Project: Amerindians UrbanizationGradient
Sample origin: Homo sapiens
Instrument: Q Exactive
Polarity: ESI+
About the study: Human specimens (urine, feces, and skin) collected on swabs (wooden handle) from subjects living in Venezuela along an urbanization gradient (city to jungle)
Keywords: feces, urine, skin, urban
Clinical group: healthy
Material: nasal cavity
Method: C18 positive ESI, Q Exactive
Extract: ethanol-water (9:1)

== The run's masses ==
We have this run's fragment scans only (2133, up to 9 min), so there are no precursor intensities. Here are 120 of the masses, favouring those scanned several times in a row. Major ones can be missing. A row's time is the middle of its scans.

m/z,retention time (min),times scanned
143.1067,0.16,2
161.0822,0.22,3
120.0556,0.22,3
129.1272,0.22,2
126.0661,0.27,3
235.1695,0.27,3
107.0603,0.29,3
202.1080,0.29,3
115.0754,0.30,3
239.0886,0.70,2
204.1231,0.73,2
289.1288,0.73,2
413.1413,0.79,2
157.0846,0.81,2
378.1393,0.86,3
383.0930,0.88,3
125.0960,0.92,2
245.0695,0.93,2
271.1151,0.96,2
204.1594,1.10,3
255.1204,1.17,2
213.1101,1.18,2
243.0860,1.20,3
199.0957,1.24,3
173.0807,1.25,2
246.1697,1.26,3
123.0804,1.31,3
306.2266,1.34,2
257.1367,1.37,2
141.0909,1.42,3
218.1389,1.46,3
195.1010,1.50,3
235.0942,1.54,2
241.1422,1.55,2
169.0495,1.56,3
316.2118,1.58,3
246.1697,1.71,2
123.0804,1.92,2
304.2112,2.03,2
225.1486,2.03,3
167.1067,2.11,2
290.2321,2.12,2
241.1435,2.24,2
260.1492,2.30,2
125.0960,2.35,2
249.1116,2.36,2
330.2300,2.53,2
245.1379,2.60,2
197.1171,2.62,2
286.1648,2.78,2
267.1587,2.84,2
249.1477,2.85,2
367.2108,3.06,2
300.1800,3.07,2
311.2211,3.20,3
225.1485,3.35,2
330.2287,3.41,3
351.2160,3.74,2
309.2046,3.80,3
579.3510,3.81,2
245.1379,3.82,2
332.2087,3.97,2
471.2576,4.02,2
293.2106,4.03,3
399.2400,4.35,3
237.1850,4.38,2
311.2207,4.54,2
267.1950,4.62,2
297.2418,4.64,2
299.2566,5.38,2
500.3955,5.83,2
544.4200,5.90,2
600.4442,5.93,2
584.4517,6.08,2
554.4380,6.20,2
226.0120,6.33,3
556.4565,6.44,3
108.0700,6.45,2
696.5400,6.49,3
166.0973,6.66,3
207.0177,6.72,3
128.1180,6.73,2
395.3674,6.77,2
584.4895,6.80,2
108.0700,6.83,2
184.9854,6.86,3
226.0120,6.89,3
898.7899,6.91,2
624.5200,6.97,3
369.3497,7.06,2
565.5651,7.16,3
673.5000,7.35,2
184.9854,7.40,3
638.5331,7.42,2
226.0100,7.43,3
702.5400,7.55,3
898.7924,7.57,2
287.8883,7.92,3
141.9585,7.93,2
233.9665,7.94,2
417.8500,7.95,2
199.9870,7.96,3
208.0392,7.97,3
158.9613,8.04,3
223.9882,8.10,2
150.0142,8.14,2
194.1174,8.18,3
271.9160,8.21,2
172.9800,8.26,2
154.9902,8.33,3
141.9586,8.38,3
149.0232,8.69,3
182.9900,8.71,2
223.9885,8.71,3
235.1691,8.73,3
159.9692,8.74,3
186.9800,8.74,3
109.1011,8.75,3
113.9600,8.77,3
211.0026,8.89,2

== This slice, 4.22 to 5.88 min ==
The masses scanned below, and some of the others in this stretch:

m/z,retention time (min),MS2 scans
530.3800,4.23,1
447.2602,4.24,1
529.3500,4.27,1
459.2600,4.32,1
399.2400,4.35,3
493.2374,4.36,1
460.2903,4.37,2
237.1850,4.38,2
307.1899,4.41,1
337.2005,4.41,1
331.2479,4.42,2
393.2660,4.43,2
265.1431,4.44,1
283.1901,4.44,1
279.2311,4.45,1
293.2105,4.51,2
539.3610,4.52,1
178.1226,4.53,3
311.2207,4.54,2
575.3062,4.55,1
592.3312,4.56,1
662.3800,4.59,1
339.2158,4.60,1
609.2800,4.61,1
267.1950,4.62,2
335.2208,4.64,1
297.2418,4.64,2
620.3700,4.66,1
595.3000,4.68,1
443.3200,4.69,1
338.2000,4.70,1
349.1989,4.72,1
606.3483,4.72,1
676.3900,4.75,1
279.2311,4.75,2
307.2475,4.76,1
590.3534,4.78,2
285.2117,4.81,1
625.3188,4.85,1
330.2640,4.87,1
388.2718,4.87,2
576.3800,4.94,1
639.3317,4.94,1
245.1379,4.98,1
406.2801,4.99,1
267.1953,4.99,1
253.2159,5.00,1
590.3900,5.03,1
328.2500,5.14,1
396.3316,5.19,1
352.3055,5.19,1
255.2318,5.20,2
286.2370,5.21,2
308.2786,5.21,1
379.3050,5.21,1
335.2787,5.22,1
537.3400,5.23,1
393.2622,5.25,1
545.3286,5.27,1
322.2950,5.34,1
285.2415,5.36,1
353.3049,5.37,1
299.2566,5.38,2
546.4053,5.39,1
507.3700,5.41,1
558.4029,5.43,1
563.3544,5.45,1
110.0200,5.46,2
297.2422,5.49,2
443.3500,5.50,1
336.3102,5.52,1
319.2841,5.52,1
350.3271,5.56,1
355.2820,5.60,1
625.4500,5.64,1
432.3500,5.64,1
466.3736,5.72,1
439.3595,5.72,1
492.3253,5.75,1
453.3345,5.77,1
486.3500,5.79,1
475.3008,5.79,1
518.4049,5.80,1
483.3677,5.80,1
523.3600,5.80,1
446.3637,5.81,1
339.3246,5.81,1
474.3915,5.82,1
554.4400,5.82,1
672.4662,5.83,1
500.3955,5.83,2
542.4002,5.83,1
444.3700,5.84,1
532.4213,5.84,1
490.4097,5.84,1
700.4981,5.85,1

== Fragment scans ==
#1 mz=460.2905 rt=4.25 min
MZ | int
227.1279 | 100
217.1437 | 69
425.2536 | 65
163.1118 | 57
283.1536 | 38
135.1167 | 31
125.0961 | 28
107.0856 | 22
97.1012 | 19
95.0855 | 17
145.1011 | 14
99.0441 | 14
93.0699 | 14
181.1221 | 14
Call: Likely formula C23H38O8 ([M+NH4]+, ion C23H42NO8+). Confidence 0.99.

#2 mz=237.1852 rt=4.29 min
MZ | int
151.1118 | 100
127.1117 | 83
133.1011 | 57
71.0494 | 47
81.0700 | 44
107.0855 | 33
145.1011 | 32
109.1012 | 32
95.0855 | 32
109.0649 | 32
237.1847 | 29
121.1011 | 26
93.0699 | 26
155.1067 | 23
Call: The ion is C15H25O2+. Confidence 1.00.

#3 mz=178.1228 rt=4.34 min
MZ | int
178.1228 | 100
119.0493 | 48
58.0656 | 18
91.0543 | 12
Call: Fragment formulas: 119.0493 C8H7O+, 91.0543 C7H7+, 58.0656 C3H8N+. The ion is C11H16NO+. Confidence 1.00.
Structure candidates for C11H16NO [M]+, most likely first:
(3-formylphenyl)methyl-trimethylazanium, C[N+](C)(C)Cc1cccc(C=O)c1: 30%
(2-formylphenyl)methyl-trimethylazanium, C[N+](C)(C)Cc1ccccc1C=O: 27%
trimethyl(phenacyl)azanium, C[N+](C)(C)CC(=O)c1ccccc1: 16%
(4-formylphenyl)methyl-trimethylazanium, C[N+](C)(C)Cc1ccc(C=O)cc1: 4%
something else: 23%

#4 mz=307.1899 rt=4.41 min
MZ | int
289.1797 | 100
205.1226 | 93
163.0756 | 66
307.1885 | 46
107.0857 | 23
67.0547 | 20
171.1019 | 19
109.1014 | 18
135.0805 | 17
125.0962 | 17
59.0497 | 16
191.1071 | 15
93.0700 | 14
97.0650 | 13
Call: Fragment formulas: 289.1797 C18H25O3+, 205.1226 C13H17O2+. The ion is C18H27O4+. Confidence 1.00.

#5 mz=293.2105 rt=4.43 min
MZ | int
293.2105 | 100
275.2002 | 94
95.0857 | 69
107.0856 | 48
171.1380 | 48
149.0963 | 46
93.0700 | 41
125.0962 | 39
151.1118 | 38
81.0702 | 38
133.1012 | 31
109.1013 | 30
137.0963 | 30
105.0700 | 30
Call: Assigned ions: 275.2002 C18H27O2+, 95.0857 C7H11+. The ion is C18H29O3+. Confidence 1.00.

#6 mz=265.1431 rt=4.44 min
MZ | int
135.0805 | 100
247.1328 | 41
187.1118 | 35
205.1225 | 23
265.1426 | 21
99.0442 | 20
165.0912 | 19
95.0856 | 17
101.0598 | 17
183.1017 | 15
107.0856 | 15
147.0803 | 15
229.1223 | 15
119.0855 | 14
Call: The ion is C15H21O4+. Confidence 1.00.

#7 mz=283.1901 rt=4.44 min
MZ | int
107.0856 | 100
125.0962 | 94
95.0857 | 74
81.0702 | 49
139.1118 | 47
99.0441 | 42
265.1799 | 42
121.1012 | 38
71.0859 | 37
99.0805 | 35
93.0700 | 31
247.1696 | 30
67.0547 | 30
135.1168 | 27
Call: Assigned ions: 265.1799 C16H25O3+, 139.1118 C9H15O+, 107.0856 C8H11+, 99.0441 C5H7O2+, 95.0857 C7H11+, 81.0702 C6H9+. The ion is C16H27O4+. Confidence 0.99.

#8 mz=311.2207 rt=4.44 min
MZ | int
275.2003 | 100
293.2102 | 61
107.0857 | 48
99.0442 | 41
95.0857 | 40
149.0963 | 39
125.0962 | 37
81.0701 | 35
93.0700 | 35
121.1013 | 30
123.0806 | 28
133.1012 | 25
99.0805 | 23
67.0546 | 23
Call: Fragments: 293.2102 C18H29O3+, 275.2003 C18H27O2+, 107.0857 C8H11+. The ion is C18H31O4+. Confidence 1.00.

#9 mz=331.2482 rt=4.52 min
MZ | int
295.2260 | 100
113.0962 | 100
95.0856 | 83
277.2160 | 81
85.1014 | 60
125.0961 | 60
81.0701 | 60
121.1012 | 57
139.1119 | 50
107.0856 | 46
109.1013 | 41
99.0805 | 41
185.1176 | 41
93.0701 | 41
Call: Likely formula C18H34O5 ([M+H]+, ion C18H35O5+). Confidence 0.94.

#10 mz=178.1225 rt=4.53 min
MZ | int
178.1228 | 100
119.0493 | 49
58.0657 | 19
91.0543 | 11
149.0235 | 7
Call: The ion is C11H16NO+. Confidence 1.00.
Structure candidates for C11H16NO [M]+, most likely first:
(3-formylphenyl)methyl-trimethylazanium, C[N+](C)(C)Cc1cccc(C=O)c1: 30%
(2-formylphenyl)methyl-trimethylazanium, C[N+](C)(C)Cc1ccccc1C=O: 27%
trimethyl(phenacyl)azanium, C[N+](C)(C)CC(=O)c1ccccc1: 16%
(4-formylphenyl)methyl-trimethylazanium, C[N+](C)(C)Cc1ccc(C=O)cc1: 4%
something else: 23%

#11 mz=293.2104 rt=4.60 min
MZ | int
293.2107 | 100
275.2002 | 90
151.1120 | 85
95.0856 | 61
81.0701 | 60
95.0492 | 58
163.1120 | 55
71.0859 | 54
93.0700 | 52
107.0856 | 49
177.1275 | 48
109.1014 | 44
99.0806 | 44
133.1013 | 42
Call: The ion is C18H29O3+. Confidence 1.00.

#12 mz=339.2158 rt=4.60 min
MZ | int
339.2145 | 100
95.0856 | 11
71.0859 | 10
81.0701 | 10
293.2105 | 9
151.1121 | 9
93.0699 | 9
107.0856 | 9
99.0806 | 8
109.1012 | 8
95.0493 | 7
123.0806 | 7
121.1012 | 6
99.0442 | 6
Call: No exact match. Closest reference: FA 18:3;O2 ([M+H-H2O]+ 293.2111), shifted by +46.0055 (+CH2O2). Ion formula C19H31O5+. Treat the relationship as a lead only.

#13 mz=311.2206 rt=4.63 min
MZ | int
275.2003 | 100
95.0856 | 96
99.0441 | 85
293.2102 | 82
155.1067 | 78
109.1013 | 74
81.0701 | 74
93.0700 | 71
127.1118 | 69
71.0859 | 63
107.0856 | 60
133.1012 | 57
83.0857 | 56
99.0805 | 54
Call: The ion is C18H31O4+. Confidence 1.00.

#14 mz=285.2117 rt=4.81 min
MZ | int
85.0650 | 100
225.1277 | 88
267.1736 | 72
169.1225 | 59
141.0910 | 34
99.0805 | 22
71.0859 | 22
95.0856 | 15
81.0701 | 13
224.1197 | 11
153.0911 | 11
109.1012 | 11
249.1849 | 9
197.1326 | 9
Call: Small ions: 81.0701 C6H9+, 71.0859 C5H11+.

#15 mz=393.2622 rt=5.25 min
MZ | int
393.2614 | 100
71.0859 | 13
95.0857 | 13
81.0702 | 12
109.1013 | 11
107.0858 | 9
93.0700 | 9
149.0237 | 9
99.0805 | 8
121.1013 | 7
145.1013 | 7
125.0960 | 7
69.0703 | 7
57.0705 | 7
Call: Fragments: 95.0857 C7H11+, 81.0702 C6H9+, 71.0859 C5H11+. Best formula C23H36O5 as [M+H]+; not identified further.

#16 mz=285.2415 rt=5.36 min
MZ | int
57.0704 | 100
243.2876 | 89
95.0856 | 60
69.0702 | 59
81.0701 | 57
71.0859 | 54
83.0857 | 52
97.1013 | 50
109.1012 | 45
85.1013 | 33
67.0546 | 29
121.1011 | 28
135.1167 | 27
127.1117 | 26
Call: The ion is C17H33O3+. Confidence 1.00.

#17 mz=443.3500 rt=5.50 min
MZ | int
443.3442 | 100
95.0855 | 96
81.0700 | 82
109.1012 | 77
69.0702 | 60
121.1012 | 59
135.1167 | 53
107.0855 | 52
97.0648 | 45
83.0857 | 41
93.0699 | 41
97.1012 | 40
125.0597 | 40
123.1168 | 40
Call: Fragment formulas: 109.1012 C8H13+, 95.0855 C7H11+, 81.0700 C6H9+. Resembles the [M+H-H2O]+ spectrum of 24(S)-hydroxycholesterol (CC(C)C(O)CCC(C)C1CCC2C3CC=C4CC(O)CCC4(C)C3CCC12C, m/z 385.3465); the precursor differs by +C2H2O2. That gives C29H47O3+. The formula is firmer than the structure.

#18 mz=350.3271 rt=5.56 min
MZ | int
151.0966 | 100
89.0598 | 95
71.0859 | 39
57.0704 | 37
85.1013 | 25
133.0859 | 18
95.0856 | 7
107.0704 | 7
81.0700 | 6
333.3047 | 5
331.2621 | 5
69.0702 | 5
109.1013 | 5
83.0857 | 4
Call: Tentatively 2-[2-(2-tridecoxyethoxy)ethoxy]ethanol, CCCCCCCCCCCCCOCCOCCOCCO or a related isomer (C19H40O4, [M+NH4]+). Confidence 0.57.

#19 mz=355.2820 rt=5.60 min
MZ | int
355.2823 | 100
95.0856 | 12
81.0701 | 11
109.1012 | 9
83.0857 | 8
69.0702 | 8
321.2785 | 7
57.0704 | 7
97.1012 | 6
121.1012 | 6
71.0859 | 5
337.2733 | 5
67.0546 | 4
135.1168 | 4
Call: Elutes with scan 18, and the two masses fit one molecule, C19H40O4, as [M+NH4]+ there and [M+Na]+ here. Without that clue: The ion is C21H39O4+. Confidence 1.00.

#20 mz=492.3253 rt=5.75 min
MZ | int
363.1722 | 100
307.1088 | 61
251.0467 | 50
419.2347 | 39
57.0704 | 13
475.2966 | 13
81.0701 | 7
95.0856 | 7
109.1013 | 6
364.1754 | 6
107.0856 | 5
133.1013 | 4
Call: Peaks explained: 363.1722 C20H28O4P+, 307.1088 C16H20O4P+. Tentatively bis(2,4-ditert-butylphenyl) hydrogen phosphate, CC(C)(C)c1ccc(OP(=O)(O)Oc2ccc(C(C)(C)C)cc2C(C)(C)C)c(C(C)(C)C)c1 (C28H43O4P, [M+NH4]+). Confidence 0.62. Likely class: Organic phosphoric acids and derivatives.
Structure candidates for C28H43O4P [M+NH4]+, most likely first:
bis(2,4-ditert-butylphenyl) hydrogen phosphate, CC(C)(C)c1ccc(OP(=O)(O)Oc2ccc(C(C)(C)C)cc2C(C)(C)C)c(C(C)(C)C)c1: 62%
bis(2,6-ditert-butylphenyl) hydrogen phosphate, CC(C)(C)c1cccc(C(C)(C)C)c1OP(=O)(O)Oc1c(C(C)(C)C)cccc1C(C)(C)C: 4%
bis(3,5-ditert-butylphenyl) hydrogen phosphate, CC(C)(C)c1cc(OP(=O)(O)Oc2cc(C(C)(C)C)cc(C(C)(C)C)c2)cc(C(C)(C)C)c1: 3%
something else: 31%

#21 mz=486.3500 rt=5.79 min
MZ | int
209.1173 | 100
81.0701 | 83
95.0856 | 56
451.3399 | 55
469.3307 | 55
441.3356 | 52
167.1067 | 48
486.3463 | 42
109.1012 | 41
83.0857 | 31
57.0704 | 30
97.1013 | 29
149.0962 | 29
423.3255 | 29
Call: Small ions: 109.1012 C8H13+, 95.0856 C7H11+, 83.0857 C6H11+, 81.0701 C6H9+, 57.0704 C4H9+.

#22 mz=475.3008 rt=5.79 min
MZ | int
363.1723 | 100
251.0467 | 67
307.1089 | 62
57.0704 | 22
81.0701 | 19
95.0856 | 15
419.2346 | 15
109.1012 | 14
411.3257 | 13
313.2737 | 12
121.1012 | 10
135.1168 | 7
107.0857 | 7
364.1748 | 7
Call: Comes out with scan 20, and the two masses fit one molecule, C28H43O4P, as [M+NH4]+ there and [M+H]+ here. From this scan alone: Small ions: 135.1168 C10H15+, 109.1012 C8H13+, 95.0856 C7H11+, 81.0701 C6H9+, 57.0704 C4H9+.

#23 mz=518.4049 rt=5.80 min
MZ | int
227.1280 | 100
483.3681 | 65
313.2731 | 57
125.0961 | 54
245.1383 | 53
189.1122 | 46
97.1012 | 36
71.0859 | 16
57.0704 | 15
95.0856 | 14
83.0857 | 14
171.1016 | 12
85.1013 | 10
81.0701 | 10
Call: Losses from the precursor: H2O + NH3 to 483.3681. Fragments: 483.3681 C28H51O6+, 313.2731 C19H37O3+, 245.1383 C12H21O5+, 227.1280 C12H19O4+, 189.1122 C9H17O4+, 97.1012 C7H13+. Ion formula probably C28H56NO7+.

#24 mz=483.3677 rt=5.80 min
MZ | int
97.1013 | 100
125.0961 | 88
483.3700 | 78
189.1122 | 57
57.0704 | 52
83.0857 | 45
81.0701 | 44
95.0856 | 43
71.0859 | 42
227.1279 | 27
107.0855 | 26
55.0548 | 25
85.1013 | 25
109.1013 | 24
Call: Ion formula probably C28H51O6+. Possibly formed in the source. Confidence 0.89.

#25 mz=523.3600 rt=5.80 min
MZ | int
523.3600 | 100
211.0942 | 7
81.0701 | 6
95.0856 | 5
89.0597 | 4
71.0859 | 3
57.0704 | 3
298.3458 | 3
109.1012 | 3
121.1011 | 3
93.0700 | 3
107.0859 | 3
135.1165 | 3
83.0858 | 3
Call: Ion formula probably C28H52NaO7+.

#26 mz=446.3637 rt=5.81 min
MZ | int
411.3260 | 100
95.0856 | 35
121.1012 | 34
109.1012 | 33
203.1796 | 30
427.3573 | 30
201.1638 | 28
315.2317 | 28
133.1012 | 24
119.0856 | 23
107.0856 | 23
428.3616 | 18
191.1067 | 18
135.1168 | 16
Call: Losses from the precursor: H2O + NH3 to 411.3260. Small ions: 135.1168 C10H15+, 119.0856 C9H11+, 109.1012 C8H13+, 107.0856 C8H11+, 95.0856 C7H11+. Candidate ion formulas, none certain: C28H48NO3+, score 0.63. The first would be C28H47NO3 as [M+H]+.

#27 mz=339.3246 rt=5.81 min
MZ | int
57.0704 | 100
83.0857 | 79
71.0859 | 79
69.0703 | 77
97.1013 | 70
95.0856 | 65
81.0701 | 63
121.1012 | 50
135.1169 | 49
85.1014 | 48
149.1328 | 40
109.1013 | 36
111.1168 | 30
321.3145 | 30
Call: Losses from the precursor: H2O to 321.3145. Fragment formulas: 83.0857 C6H11+, 57.0704 C4H9+. Likely formula C22H44O3 ([M+H-H2O]+, ion C22H43O2+). Confidence 0.83. Likely class: Fatty Acyls.

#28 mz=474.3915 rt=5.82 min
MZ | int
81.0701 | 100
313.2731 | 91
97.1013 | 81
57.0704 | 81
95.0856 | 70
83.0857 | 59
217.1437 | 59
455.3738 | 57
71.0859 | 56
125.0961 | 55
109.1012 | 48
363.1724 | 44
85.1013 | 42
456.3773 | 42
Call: Ion formula probably C30H52NO3+. A better scan would help confirm this. Confidence 0.76.

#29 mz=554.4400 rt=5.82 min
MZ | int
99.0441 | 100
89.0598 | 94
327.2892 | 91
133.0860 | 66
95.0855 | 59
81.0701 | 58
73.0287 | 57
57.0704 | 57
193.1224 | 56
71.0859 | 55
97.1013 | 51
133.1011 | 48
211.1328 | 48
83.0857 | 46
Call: Likely formula C32H56O6 ([M+NH4]+, ion C32H60NO6+). A better scan would help confirm this. Confidence 0.84.

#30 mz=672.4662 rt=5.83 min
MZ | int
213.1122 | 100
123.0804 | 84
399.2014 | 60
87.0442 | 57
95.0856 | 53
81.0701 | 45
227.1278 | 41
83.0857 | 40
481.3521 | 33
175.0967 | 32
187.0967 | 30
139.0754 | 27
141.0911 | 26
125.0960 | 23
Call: Assigned product ions: 399.2014 C20H31O8+, 213.1122 C11H17O4+. Ion formula probably C36H66NO10+.

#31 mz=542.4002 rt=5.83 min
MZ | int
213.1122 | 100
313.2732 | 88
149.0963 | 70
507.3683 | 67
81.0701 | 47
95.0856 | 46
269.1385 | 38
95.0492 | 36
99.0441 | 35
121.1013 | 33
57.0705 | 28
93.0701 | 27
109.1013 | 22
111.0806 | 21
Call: Small ions: 109.1013 C8H13+, 95.0856 C7H11+, 93.0701 C7H9+, 81.0701 C6H9+, 57.0705 C4H9+.

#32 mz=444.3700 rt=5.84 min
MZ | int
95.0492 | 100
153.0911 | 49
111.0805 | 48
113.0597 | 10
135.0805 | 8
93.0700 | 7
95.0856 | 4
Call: Assigned ions: 153.0911 C9H13O2+, 95.0492 C6H7O+. Ion formula probably C25H50NO5+. Confidence 0.69.

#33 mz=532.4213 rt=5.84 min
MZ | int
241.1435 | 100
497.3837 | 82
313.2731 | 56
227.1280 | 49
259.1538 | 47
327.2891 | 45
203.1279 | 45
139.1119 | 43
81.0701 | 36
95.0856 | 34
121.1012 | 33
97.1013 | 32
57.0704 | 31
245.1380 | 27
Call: Losses from the precursor: H2O + NH3 to 497.3837. Assigned product ions: 497.3837 C29H53O6+, 313.2731 C19H37O3+, 241.1435 C13H21O4+. Ion formula probably C29H58NO7+.

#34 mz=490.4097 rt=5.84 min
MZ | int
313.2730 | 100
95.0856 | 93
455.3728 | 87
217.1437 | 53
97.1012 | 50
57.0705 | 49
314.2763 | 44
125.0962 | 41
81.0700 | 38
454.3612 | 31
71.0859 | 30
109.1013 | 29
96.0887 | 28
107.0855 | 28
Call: Losses from the precursor: H2O + NH3 to 455.3728. Peaks explained: 455.3728 C27H51O5+, 313.2730 C19H37O3+, 95.0856 C7H11+. Ion formula probably C27H56NO6+.

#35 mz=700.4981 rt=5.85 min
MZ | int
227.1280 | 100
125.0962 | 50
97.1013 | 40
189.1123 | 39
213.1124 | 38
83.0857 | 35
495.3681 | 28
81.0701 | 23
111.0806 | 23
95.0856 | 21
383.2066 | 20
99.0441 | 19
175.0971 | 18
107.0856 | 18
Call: Peaks explained: 495.3681 C29H51O6+, 227.1280 C12H19O4+, 213.1124 C11H17O4+, 189.1123 C9H17O4+, 97.1013 C7H13+, 83.0857 C6H11+. Ion formula probably C38H70NO10+.

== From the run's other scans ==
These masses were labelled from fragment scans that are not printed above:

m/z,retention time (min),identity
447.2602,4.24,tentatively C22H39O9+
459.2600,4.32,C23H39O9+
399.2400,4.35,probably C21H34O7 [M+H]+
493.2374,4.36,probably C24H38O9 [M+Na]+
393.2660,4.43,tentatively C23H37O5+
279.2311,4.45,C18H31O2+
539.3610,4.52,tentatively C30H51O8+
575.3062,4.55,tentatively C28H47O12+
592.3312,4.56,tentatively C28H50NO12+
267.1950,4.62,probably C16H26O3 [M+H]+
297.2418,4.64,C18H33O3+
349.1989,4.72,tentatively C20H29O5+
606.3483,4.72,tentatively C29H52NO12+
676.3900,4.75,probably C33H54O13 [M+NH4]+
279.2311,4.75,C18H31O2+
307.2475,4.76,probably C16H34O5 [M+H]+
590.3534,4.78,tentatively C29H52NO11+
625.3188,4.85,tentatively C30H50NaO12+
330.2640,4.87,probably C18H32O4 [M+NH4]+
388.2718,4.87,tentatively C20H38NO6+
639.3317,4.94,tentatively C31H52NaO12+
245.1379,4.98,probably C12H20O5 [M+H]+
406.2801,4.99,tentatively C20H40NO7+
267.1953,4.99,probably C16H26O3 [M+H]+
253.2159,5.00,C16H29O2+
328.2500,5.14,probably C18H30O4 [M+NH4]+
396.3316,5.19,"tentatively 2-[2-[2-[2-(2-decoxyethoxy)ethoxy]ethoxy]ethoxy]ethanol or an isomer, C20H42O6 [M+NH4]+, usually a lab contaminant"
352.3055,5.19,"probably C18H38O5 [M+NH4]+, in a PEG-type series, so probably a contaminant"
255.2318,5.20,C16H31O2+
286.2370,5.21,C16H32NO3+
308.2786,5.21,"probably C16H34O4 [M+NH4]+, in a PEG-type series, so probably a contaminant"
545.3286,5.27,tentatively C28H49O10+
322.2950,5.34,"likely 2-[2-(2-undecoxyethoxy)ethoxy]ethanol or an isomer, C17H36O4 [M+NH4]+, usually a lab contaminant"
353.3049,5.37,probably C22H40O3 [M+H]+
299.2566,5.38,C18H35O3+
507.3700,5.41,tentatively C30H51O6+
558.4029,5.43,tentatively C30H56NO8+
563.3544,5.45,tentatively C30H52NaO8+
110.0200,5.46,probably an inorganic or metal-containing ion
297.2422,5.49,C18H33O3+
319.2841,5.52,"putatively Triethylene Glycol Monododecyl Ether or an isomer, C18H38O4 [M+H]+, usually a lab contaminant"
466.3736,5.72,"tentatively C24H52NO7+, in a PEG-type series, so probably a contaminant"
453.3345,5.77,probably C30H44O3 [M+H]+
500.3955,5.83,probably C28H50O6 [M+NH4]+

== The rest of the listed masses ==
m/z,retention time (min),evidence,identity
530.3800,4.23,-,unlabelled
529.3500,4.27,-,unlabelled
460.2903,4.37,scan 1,probably C23H38O8 [M+NH4]+
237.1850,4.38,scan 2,C15H25O2+
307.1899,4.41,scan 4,C18H27O4+
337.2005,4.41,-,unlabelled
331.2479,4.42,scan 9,probably C18H34O5 [M+H]+
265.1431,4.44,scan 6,C15H21O4+
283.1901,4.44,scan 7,C16H27O4+
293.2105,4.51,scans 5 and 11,C18H29O3+
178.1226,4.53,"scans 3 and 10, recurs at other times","C11H16NO+ (perhaps background, or a peak's tail)"
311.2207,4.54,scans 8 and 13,C18H31O4+
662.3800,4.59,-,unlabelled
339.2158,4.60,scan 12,C19H31O5+
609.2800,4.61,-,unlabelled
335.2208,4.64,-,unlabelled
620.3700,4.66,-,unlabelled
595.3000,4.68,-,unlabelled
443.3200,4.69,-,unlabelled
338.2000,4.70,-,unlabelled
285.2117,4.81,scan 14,unlabelled
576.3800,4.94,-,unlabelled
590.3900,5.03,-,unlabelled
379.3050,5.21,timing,"probably [M+H]+ of the molecule that gives 396.3316 (C20H42O6), usually a lab contaminant"
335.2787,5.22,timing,"probably [M+H]+ of the molecule that gives 352.3055 (C18H38O5), in a PEG-type series, so probably a contaminant"
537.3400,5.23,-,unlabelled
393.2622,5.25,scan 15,probably C23H36O5 [M+H]+
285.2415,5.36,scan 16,C17H33O3+
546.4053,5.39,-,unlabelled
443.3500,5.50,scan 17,C29H47O3+
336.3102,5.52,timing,"probably [M+NH4]+ of the molecule that gives 319.2841 (putatively Triethylene Glycol Monododecyl Ether or an isomer), usually a lab contaminant"
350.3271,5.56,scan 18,"tentatively 2-[2-(2-tridecoxyethoxy)ethoxy]ethanol or an isomer, C19H40O4 [M+NH4]+, usually a lab contaminant"
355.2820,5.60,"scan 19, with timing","C21H39O4+, though it may just be [M+Na]+ of the molecule that gives 350.3271 (tentatively 2-[2-(2-tridecoxyethoxy)ethoxy]ethanol or an isomer), usually a lab contaminant"
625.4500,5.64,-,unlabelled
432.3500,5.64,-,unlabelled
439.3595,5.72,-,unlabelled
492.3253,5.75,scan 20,"tentatively bis(2,4-ditert-butylphenyl) hydrogen phosphate, C28H43O4P [M+NH4]+, usually a lab contaminant"
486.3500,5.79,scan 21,unlabelled
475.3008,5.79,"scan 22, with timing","probably [M+H]+ of the molecule that gives 492.3253 (C28H43O4P), usually a lab contaminant"
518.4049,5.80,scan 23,tentatively C28H56NO7+
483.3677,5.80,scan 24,tentatively C28H51O6+
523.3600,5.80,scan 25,tentatively C28H52NaO7+
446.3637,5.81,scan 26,unlabelled
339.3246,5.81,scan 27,probably C22H44O3 [M+H-H2O]+
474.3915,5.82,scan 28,tentatively C30H52NO3+
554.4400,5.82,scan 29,probably C32H56O6 [M+NH4]+
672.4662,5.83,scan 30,tentatively C36H66NO10+
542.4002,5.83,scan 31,unlabelled
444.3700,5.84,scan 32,tentatively C25H50NO5+
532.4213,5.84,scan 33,tentatively C29H58NO7+
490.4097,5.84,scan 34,tentatively C27H56NO6+
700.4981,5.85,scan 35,tentatively C38H70NO10+

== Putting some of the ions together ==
- At 5.19 min, 2 masses probably come from one molecule, tentatively 2-[2-[2-[2-(2-decoxyethoxy)ethoxy]ethoxy]ethoxy]ethanol or an isomer (C20H42O6), usually a lab contaminant: 396.3316 [M+NH4]+ and 379.3050 [M+H]+.
- At 5.19 min, 2 masses probably come from one molecule, C18H38O5, in a PEG-type series, so probably a contaminant: 352.3055 [M+NH4]+ and 335.2787 [M+H]+.
- At 5.52 min, 2 masses probably come from one molecule, putatively Triethylene Glycol Monododecyl Ether or an isomer (C18H38O4), usually a lab contaminant: 319.2841 [M+H]+ and 336.3102 [M+NH4]+.
- At 5.75 min, 2 masses probably come from one molecule, tentatively bis(2,4-ditert-butylphenyl) hydrogen phosphate (C28H43O4P), usually a lab contaminant: 492.3253 [M+NH4]+ and 475.3008 [M+H]+.